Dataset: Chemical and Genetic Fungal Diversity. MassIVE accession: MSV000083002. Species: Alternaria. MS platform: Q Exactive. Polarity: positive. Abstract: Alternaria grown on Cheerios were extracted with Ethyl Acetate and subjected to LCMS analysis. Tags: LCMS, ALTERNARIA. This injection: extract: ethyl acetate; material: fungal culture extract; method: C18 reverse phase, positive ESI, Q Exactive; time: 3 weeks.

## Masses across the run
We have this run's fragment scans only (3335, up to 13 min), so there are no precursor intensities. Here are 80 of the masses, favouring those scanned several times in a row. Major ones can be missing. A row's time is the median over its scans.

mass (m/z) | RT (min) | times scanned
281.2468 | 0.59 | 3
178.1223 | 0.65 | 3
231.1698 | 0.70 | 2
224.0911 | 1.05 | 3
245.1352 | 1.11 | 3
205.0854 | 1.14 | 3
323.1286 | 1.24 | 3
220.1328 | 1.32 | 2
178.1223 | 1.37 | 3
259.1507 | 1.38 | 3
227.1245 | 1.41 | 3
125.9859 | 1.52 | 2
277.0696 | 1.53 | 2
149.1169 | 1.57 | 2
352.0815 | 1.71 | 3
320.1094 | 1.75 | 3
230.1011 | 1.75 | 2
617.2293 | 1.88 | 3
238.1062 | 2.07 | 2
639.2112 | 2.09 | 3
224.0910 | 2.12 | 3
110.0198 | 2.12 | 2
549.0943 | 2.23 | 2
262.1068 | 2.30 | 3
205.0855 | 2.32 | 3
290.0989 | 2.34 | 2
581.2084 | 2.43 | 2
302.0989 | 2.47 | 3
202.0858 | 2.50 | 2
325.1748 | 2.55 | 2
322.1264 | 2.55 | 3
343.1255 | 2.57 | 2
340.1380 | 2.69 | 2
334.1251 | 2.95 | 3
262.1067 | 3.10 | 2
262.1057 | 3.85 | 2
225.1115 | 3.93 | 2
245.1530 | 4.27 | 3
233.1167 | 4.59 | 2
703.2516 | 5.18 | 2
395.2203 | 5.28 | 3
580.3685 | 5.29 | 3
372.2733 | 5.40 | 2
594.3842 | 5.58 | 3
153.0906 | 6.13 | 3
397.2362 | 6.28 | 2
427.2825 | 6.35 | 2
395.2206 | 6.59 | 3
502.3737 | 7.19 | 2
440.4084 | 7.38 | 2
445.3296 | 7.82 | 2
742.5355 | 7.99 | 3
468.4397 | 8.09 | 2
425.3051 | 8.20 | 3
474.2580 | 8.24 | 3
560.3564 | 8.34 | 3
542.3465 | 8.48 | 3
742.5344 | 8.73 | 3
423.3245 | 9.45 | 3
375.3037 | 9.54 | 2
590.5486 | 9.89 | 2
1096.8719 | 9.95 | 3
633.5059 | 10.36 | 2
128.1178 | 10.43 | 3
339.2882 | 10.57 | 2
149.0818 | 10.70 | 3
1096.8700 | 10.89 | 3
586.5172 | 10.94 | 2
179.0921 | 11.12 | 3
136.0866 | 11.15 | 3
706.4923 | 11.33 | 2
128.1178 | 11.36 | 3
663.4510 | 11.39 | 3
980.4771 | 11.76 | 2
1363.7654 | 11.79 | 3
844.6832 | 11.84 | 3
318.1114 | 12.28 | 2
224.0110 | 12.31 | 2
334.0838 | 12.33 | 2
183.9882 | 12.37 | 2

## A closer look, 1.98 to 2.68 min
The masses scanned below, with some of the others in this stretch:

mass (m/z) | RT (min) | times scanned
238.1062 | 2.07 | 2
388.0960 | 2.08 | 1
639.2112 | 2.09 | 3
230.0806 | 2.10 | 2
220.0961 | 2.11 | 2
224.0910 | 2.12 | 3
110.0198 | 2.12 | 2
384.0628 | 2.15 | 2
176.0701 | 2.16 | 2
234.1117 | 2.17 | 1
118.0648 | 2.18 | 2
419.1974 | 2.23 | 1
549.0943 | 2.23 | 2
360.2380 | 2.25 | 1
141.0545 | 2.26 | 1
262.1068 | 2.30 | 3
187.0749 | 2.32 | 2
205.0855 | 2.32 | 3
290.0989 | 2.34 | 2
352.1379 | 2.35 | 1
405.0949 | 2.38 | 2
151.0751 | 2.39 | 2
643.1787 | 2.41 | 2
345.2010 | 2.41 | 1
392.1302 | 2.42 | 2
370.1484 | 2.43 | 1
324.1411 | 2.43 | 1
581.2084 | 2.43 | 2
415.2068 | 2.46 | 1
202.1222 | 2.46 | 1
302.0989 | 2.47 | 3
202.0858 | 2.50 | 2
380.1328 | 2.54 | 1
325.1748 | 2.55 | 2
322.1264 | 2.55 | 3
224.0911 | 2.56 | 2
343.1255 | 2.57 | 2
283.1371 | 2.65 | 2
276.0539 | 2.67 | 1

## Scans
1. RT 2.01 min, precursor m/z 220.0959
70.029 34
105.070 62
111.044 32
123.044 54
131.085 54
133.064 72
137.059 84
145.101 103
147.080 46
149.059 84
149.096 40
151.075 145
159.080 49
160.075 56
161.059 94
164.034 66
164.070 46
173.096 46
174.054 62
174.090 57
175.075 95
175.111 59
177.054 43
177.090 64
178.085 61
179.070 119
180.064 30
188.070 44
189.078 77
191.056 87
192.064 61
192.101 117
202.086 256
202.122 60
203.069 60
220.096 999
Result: Ion formula C12H14NO3+; adduct and structure open. Confidence 0.99.
Fragment ions: m/z 220.096 precursor | m/z 203.069 C12H11O3+ | m/z 202.086 C12H12NO2+ | m/z 192.101 C11H14NO2+ | m/z 192.064 C10H10NO3+ | m/z 191.056 C10H9NO3+• | m/z 189.078 C11H11NO2+• | m/z 188.070 C11H10NO2+ | m/z 180.064 C9H10NO3+ | m/z 179.070 C10H11O3+ | m/z 178.085 C10H12NO2+ | m/z 177.090 C11H13O2+ | m/z 177.054 C10H9O3+ | m/z 175.075 C11H11O2+ | m/z 174.090 C11H12NO+ | m/z 174.054 C10H8NO2+ | m/z 164.070 C9H10NO2+ | m/z 164.034 C8H6NO3+ | m/z 161.059 C10H9O2+ | m/z 160.075 C10H10NO+ | m/z 159.080 C11H11O+ | m/z 151.075 C9H11O2+ | m/z 149.096 C10H13O+ | m/z 149.059 C9H9O2+ | m/z 147.080 C10H11O+ | m/z 145.101 C11H13+ | m/z 137.059 C8H9O2+ | m/z 133.064 C9H9O+ | m/z 131.085 C10H11+ | m/z 123.044 C7H7O2+ | m/z 111.044 C6H7O2+ | m/z 105.070 C8H9+ | m/z 70.029 C3H4NO+

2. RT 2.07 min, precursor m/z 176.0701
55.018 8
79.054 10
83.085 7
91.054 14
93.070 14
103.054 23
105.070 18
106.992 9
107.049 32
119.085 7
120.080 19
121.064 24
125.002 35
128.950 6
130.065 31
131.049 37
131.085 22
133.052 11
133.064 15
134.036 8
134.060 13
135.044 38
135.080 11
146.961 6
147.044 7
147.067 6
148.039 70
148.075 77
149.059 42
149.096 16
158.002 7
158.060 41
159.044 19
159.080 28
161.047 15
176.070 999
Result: Ion formula C10H10NO2+; adduct and structure open. Confidence 0.99.
Fragment ions: m/z 176.070 precursor | m/z 161.047 C9H7NO2+• | m/z 159.044 C10H7O2+ | m/z 158.060 C10H8NO+ | m/z 149.059 C9H9O2+ | m/z 148.075 C9H10NO+ | m/z 148.039 C8H6NO2+ | m/z 147.044 C9H7O2+ | m/z 135.044 C8H7O2+ | m/z 134.060 C8H8NO+ | m/z 134.036 C8H6O2+• | m/z 133.064 C9H9O+ | m/z 131.049 C9H7O+ | m/z 130.065 C9H8N+ | m/z 121.064 C8H9O+ | m/z 120.080 C8H10N+ | m/z 107.049 C7H7O+ | m/z 105.070 C8H9+ | m/z 103.054 C8H7+ | m/z 93.070 C7H9+ | m/z 91.054 C7H7+ | m/z 79.054 C6H7+ | m/z 55.018 C3H3O+

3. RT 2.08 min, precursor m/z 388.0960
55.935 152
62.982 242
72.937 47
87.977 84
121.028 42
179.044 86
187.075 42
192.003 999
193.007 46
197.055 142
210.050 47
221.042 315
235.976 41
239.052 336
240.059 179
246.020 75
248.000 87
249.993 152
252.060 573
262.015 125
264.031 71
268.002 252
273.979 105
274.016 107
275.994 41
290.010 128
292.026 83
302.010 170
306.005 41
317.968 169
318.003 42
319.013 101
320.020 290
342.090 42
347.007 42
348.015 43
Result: Tentative formulas, best first: C18H18N3O5S+, score 0.15. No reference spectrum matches.

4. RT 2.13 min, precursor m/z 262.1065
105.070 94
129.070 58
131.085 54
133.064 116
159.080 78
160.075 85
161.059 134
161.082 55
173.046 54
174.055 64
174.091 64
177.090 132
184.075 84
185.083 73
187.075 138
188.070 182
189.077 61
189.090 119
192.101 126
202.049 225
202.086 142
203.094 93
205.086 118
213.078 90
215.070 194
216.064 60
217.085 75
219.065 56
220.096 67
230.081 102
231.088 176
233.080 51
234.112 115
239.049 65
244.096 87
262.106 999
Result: Formula C14H15NO4 ([M+H]+), rings plus double bonds: 8. No structure assigned.
Fragment ions: m/z 262.106 precursor | m/z 244.096 C14H14NO3+ | m/z 234.112 C13H16NO3+ | m/z 233.080 C13H13O4+ | m/z 231.088 C13H13NO3+• | m/z 230.081 C13H12NO3+ | m/z 220.096 C12H14NO3+ | m/z 219.065 C12H11O4+ | m/z 217.085 C13H13O3+ | m/z 215.070 C13H11O3+ | m/z 213.078 C13H11NO2+• | m/z 205.086 C12H13O3+ | m/z 203.094 C12H13NO2+• | m/z 202.086 C12H12NO2+ | m/z 202.049 C11H8NO3+ | m/z 192.101 C11H14NO2+ | m/z 189.090 C12H13O2+ | m/z 188.070 C11H10NO2+ | m/z 187.075 C12H11O2+ | m/z 185.083 C12H11NO+• | m/z 184.075 C12H10NO+ | m/z 177.090 C11H13O2+ | m/z 174.091 C11H12NO+ | m/z 174.055 C10H8NO2+ | m/z 173.046 C10H7NO2+• | m/z 161.082 C10H11NO+• | m/z 161.059 C10H9O2+ | m/z 160.075 C10H10NO+ | m/z 159.080 C11H11O+ | m/z 133.064 C9H9O+ | m/z 131.085 C10H11+ | m/z 129.070 C10H9+ | m/z 105.070 C8H9+

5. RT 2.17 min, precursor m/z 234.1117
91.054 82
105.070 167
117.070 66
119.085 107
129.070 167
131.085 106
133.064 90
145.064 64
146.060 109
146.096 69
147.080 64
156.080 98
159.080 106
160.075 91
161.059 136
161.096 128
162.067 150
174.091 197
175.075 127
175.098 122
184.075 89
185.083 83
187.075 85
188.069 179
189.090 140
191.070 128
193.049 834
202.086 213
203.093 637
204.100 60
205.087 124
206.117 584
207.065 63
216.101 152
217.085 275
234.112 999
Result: Ion formula C13H16NO3+; adduct and structure open. Confidence 0.97.
Fragment ions: m/z 234.112 precursor | m/z 217.085 C13H13O3+ | m/z 216.101 C13H14NO2+ | m/z 206.117 C12H16NO2+ | m/z 203.093 C12H13NO2+• | m/z 202.086 C12H12NO2+ | m/z 191.070 C11H11O3+ | m/z 189.090 C12H13O2+ | m/z 188.069 C11H10NO2+ | m/z 187.075 C12H11O2+ | m/z 184.075 C12H10NO+ | m/z 175.098 C11H13NO+• | m/z 175.075 C11H11O2+ | m/z 174.091 C11H12NO+ | m/z 162.067 C10H10O2+• | m/z 161.096 C11H13O+ | m/z 161.059 C10H9O2+ | m/z 160.075 C10H10NO+ | m/z 159.080 C11H11O+ | m/z 156.080 C11H10N+ | m/z 147.080 C10H11O+ | m/z 146.096 C10H12N+ | m/z 146.060 C9H8NO+ | m/z 145.064 C10H9O+ | m/z 133.064 C9H9O+ | m/z 131.085 C10H11+ | m/z 129.070 C10H9+ | m/z 119.085 C9H11+ | m/z 117.070 C9H9+ | m/z 105.070 C8H9+ | m/z 91.054 C7H7+

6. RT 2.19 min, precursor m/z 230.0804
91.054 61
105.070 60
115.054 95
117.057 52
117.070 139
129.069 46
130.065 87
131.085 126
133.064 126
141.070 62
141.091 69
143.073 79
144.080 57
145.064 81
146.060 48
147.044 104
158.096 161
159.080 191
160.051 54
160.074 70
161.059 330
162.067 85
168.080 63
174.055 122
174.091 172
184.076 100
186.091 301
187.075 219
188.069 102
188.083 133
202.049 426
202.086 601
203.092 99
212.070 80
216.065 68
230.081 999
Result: Ion formula C13H12NO3+; adduct and structure open. May be an in-source fragment. Confidence 0.99.
Fragment ions: m/z 230.081 precursor | m/z 216.065 C12H10NO3+ | m/z 212.070 C13H10NO2+ | m/z 202.086 C12H12NO2+ | m/z 202.049 C11H8NO3+ | m/z 188.083 C12H12O2+• | m/z 188.069 C11H10NO2+ | m/z 187.075 C12H11O2+ | m/z 186.091 C12H12NO+ | m/z 184.076 C12H10NO+ | m/z 174.091 C11H12NO+ | m/z 174.055 C10H8NO2+ | m/z 168.080 C12H10N+ | m/z 162.067 C10H10O2+• | m/z 161.059 C10H9O2+ | m/z 160.074 C10H10NO+ | m/z 159.080 C11H11O+ | m/z 158.096 C11H12N+ | m/z 147.044 C9H7O2+ | m/z 146.060 C9H8NO+ | m/z 145.064 C10H9O+ | m/z 144.080 C10H10N+ | m/z 143.073 C10H9N+• | m/z 141.070 C11H9+ | m/z 133.064 C9H9O+ | m/z 131.085 C10H11+ | m/z 130.065 C9H8N+ | m/z 129.069 C10H9+ | m/z 117.070 C9H9+ | m/z 115.054 C9H7+ | m/z 105.070 C8H9+ | m/z 91.054 C7H7+

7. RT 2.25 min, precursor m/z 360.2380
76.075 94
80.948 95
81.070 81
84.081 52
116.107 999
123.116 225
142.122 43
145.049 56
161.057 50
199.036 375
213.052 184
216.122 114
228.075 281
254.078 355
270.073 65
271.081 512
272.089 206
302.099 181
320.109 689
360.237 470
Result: Best ion formula, uncertain: C18H34NO6+. Much of the strong signal is not assigned to this ion.

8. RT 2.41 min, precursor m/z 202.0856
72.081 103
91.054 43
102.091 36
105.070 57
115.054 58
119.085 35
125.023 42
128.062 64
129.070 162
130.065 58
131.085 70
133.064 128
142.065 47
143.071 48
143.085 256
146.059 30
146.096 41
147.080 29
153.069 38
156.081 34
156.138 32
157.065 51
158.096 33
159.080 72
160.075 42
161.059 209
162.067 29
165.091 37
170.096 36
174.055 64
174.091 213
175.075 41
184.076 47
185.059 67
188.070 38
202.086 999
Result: Ion formula C12H12NO2+; adduct and structure open. May be an in-source fragment. Confidence 0.97.
Fragment ions: m/z 202.086 precursor | m/z 188.070 C11H10NO2+ | m/z 185.059 C12H9O2+ | m/z 184.076 C12H10NO+ | m/z 175.075 C11H11O2+ | m/z 174.091 C11H12NO+ | m/z 174.055 C10H8NO2+ | m/z 162.067 C10H10O2+• | m/z 161.059 C10H9O2+ | m/z 160.075 C10H10NO+ | m/z 159.080 C11H11O+ | m/z 158.096 C11H12N+ | m/z 157.065 C11H9O+ | m/z 156.081 C11H10N+ | m/z 147.080 C10H11O+ | m/z 146.096 C10H12N+ | m/z 146.059 C9H8NO+ | m/z 143.085 C11H11+ | m/z 142.065 C10H8N+ | m/z 133.064 C9H9O+ | m/z 131.085 C10H11+ | m/z 130.065 C9H8N+ | m/z 129.070 C10H9+ | m/z 128.062 C10H8+• | m/z 119.085 C9H11+ | m/z 115.054 C9H7+ | m/z 105.070 C8H9+ | m/z 91.054 C7H7+

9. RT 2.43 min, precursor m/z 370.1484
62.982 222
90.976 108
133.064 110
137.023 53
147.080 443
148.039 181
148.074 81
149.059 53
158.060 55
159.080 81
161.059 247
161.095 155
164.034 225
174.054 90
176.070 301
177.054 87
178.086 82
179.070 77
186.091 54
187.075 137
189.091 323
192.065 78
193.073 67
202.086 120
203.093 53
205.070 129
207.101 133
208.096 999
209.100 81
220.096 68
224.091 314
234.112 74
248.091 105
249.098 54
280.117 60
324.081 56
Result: Best ion formula, uncertain: C17H24NO8+. Confidence 0.78.
Fragment ions: m/z 280.117 C14H18NO5+ | m/z 248.091 C13H14NO4+ | m/z 234.112 C13H16NO3+ | m/z 224.091 C11H14NO4+ | m/z 220.096 C12H14NO3+ | m/z 208.096 C11H14NO3+ | m/z 207.101 C12H15O3+ | m/z 205.070 C8H13O6+ | m/z 202.086 C12H12NO2+ | m/z 192.065 C10H10NO3+ | m/z 189.091 C12H13O2+ | m/z 187.075 C12H11O2+ | m/z 186.091 C12H12NO+ | m/z 179.070 C10H11O3+ | m/z 178.086 C10H12NO2+ | m/z 177.054 C10H9O3+ | m/z 176.070 C10H10NO2+ | m/z 174.054 C10H8NO2+ | m/z 164.034 C8H6NO3+ | m/z 161.095 C11H13O+ | m/z 161.059 C10H9O2+ | m/z 159.080 C11H11O+ | m/z 158.060 C10H8NO+ | m/z 149.059 C9H9O2+ | m/z 148.074 C9H10NO+ | m/z 148.039 C8H6NO2+ | m/z 147.080 C10H11O+ | m/z 137.023 C7H5O3+ | m/z 133.064 C9H9O+

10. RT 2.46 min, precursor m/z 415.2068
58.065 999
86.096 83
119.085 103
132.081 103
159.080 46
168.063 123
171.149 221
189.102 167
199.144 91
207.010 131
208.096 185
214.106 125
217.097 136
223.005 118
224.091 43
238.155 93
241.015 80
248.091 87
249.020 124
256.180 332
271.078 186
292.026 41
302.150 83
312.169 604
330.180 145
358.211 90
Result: Small ions: 171.149 C9H19N2O+, 132.081 C9H10N+, 119.085 C9H11+, 86.096 C5H12N+, 58.065 C3H8N+. No formula scored well. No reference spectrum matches.

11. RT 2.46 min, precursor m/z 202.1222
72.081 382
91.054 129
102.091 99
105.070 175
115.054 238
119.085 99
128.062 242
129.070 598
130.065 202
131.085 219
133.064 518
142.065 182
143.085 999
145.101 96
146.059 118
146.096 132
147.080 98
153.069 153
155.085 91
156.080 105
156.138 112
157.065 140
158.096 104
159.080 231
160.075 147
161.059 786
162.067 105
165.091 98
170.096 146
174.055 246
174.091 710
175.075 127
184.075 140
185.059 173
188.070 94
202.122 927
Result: Best ion formula, uncertain: C13H16NO+. Confidence 0.77.
Fragment ions: m/z 202.122 precursor | m/z 174.091 C11H12NO+ | m/z 170.096 C12H12N+ | m/z 160.075 C10H10NO+ | m/z 159.080 C11H11O+ | m/z 158.096 C11H12N+ | m/z 157.065 C11H9O+ | m/z 156.080 C11H10N+ | m/z 155.085 C12H11+ | m/z 153.069 C12H9+ | m/z 147.080 C10H11O+ | m/z 146.096 C10H12N+ | m/z 146.059 C9H8NO+ | m/z 145.101 C11H13+ | m/z 143.085 C11H11+ | m/z 142.065 C10H8N+ | m/z 133.064 C9H9O+ | m/z 131.085 C10H11+ | m/z 130.065 C9H8N+ | m/z 129.070 C10H9+ | m/z 128.062 C10H8+• | m/z 119.085 C9H11+ | m/z 115.054 C9H7+ | m/z 105.070 C8H9+ | m/z 102.091 C5H12NO+ | m/z 91.054 C7H7+ | m/z 72.081 C4H10N+

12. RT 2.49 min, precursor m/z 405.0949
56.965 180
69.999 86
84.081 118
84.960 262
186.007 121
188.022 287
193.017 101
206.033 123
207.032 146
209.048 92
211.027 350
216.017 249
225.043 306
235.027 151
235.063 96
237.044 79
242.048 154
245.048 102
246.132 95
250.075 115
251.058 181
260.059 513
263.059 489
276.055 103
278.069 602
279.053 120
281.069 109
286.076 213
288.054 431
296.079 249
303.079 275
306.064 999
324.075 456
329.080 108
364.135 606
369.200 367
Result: Reads as metal adduct ion. Confidence 0.62.

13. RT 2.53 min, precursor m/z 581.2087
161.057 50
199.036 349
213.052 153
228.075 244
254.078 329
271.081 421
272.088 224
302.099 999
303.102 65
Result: Ion formula C28H34N2NaO10+; adduct and structure open. Another ion of the same compound would help confirm this. Confidence 0.97.
Fragment ions: m/z 302.099 C14H17NNaO5+ | m/z 272.088 C13H15NNaO4+ | m/z 271.081 C12H15O7+ | m/z 254.078 C13H13NNaO3+ | m/z 228.075 C12H13NaO3+• | m/z 213.052 C11H10NaO3+ | m/z 199.036 C10H8NaO3+ | m/z 161.057 C8H10NaO2+

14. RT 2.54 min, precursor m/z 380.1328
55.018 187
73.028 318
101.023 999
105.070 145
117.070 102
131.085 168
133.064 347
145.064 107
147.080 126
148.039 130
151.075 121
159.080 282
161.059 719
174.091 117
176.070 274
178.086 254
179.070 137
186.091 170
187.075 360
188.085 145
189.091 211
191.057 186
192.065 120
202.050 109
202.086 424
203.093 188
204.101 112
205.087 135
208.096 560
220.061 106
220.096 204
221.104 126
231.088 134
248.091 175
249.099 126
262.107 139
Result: Ion formula C18H22NO8+; adduct and structure open. Confidence 0.98.
Fragment ions: m/z 262.107 C14H16NO4+ | m/z 249.099 C13H15NO4+• | m/z 248.091 C13H14NO4+ | m/z 231.088 C13H13NO3+• | m/z 221.104 C12H15NO3+• | m/z 220.096 C12H14NO3+ | m/z 220.061 C11H10NO4+ | m/z 208.096 C11H14NO3+ | m/z 205.087 C15H11N+• | m/z 204.101 C12H14NO2+ | m/z 203.093 C12H13NO2+• | m/z 202.086 C12H12NO2+ | m/z 202.050 C11H8NO3+ | m/z 192.065 C10H10NO3+ | m/z 191.057 C10H9NO3+• | m/z 189.091 C12H13O2+ | m/z 187.075 C12H11O2+ | m/z 186.091 C12H12NO+ | m/z 179.070 C10H11O3+ | m/z 178.086 C10H12NO2+ | m/z 176.070 C10H10NO2+ | m/z 174.091 C11H12NO+ | m/z 161.059 C10H9O2+ | m/z 159.080 C11H11O+ | m/z 151.075 C9H11O2+ | m/z 148.039 C8H6NO2+ | m/z 147.080 C10H11O+ | m/z 145.064 C10H9O+ | m/z 133.064 C9H9O+ | m/z 131.085 C10H11+ | m/z 117.070 C9H9+ | m/z 105.070 C8H9+ | m/z 101.023 C4H5O3+ | m/z 73.028 C3H5O2+ | m/z 55.018 C3H3O+

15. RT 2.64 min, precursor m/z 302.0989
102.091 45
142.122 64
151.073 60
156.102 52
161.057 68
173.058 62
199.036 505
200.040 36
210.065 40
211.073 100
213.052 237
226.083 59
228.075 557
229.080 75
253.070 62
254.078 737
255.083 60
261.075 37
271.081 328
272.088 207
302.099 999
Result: C14H17NNaO5+; most likely C14H17NO5 as [M+Na]+. No structure assigned. Confidence 0.98.
Fragment ions: m/z 302.099 precursor | m/z 272.088 C13H15NNaO4+ | m/z 271.081 C13H14NNaO4+• | m/z 261.075 C14H13O5+ | m/z 254.078 C13H13NNaO3+ | m/z 228.075 C12H13NaO3+• | m/z 226.083 C12H13NNaO2+ | m/z 213.052 C11H10NaO3+ | m/z 211.073 C12H12NaO2+ | m/z 199.036 C10H8NaO3+ | m/z 173.058 C9H10NaO2+ | m/z 161.057 C8H10NaO2+ | m/z 156.102 C8H14NO2+ | m/z 151.073 C7H12NaO2+ | m/z 102.091 C5H12NO+
Candidates for C14H17NO5 [M+Na]+, with the chance of each: C=C1C(O)C2(C(=O)N1OC)C(=CCC)C=CC(=O)C2O (0.24) | CCC=C1C=CC(=O)C(O)C12C(=O)N(OC)C1(C)OC21 (0.08) | C=C1C2OC3(O)CC4OC3C2(C(=O)N1OC)C4C=CC (0.03) | not listed (0.65)

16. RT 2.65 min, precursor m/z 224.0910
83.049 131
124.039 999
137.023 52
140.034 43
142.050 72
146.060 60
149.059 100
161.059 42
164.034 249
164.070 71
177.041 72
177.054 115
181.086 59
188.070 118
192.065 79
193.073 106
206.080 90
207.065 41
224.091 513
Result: Ion formula C11H14NO4+; adduct and structure open. Confidence 1.00.
Fragment ions: m/z 224.091 precursor | m/z 207.065 C11H11O4+ | m/z 206.080 C11H12NO3+ | m/z 193.073 C10H11NO3+• | m/z 192.065 C10H10NO3+ | m/z 188.070 C11H10NO2+ | m/z 181.086 C10H13O3+ | m/z 177.054 C10H9O3+ | m/z 164.070 C9H10NO2+ | m/z 164.034 C8H6NO3+ | m/z 161.059 C10H9O2+ | m/z 149.059 C9H9O2+ | m/z 146.060 C9H8NO+ | m/z 142.050 C6H8NO3+ | m/z 140.034 C6H6NO3+ | m/z 137.023 C7H5O3+ | m/z 124.039 C6H6NO2+ | m/z 83.049 C5H7O+

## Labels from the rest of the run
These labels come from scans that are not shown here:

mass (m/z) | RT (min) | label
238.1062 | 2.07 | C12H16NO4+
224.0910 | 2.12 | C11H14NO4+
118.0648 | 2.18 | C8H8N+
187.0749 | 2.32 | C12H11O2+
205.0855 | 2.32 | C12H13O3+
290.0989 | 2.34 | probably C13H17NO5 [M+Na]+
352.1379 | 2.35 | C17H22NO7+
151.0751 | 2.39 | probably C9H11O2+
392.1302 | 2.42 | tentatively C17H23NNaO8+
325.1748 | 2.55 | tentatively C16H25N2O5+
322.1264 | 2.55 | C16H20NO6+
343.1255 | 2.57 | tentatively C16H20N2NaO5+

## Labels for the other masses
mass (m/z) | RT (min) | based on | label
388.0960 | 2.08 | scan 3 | unknown
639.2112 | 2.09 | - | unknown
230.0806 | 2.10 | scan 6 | C13H12NO3+
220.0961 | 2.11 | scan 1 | C12H14NO3+
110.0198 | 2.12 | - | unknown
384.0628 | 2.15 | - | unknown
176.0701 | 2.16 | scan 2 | C10H10NO2+
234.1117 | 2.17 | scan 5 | C13H16NO3+
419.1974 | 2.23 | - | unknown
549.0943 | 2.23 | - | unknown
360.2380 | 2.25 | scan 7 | tentatively C18H34NO6+ (the spectrum may be mixed)
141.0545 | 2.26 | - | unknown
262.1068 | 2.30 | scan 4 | probably C14H15NO4 [M+H]+
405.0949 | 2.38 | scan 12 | probably a metal adduct ion
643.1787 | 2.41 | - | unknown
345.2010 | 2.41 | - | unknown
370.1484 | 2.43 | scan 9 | tentatively C17H24NO8+
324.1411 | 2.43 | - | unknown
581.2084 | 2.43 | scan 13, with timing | probably [2M+Na]+ of the molecule that gives 302.0989 (C14H17NO5)
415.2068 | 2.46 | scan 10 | unknown
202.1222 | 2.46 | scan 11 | tentatively C13H16NO+
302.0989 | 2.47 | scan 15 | probably C14H17NO5 [M+Na]+
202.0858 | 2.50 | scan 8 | C12H12NO2+
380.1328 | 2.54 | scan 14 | C18H22NO8+
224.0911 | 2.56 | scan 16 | C11H14NO4+
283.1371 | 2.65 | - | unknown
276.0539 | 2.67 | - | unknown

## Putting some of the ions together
- At 2.47 min, 2 masses probably come from one molecule, C14H17NO5: 302.0989 [M+Na]+ and 581.2084 [2M+Na]+.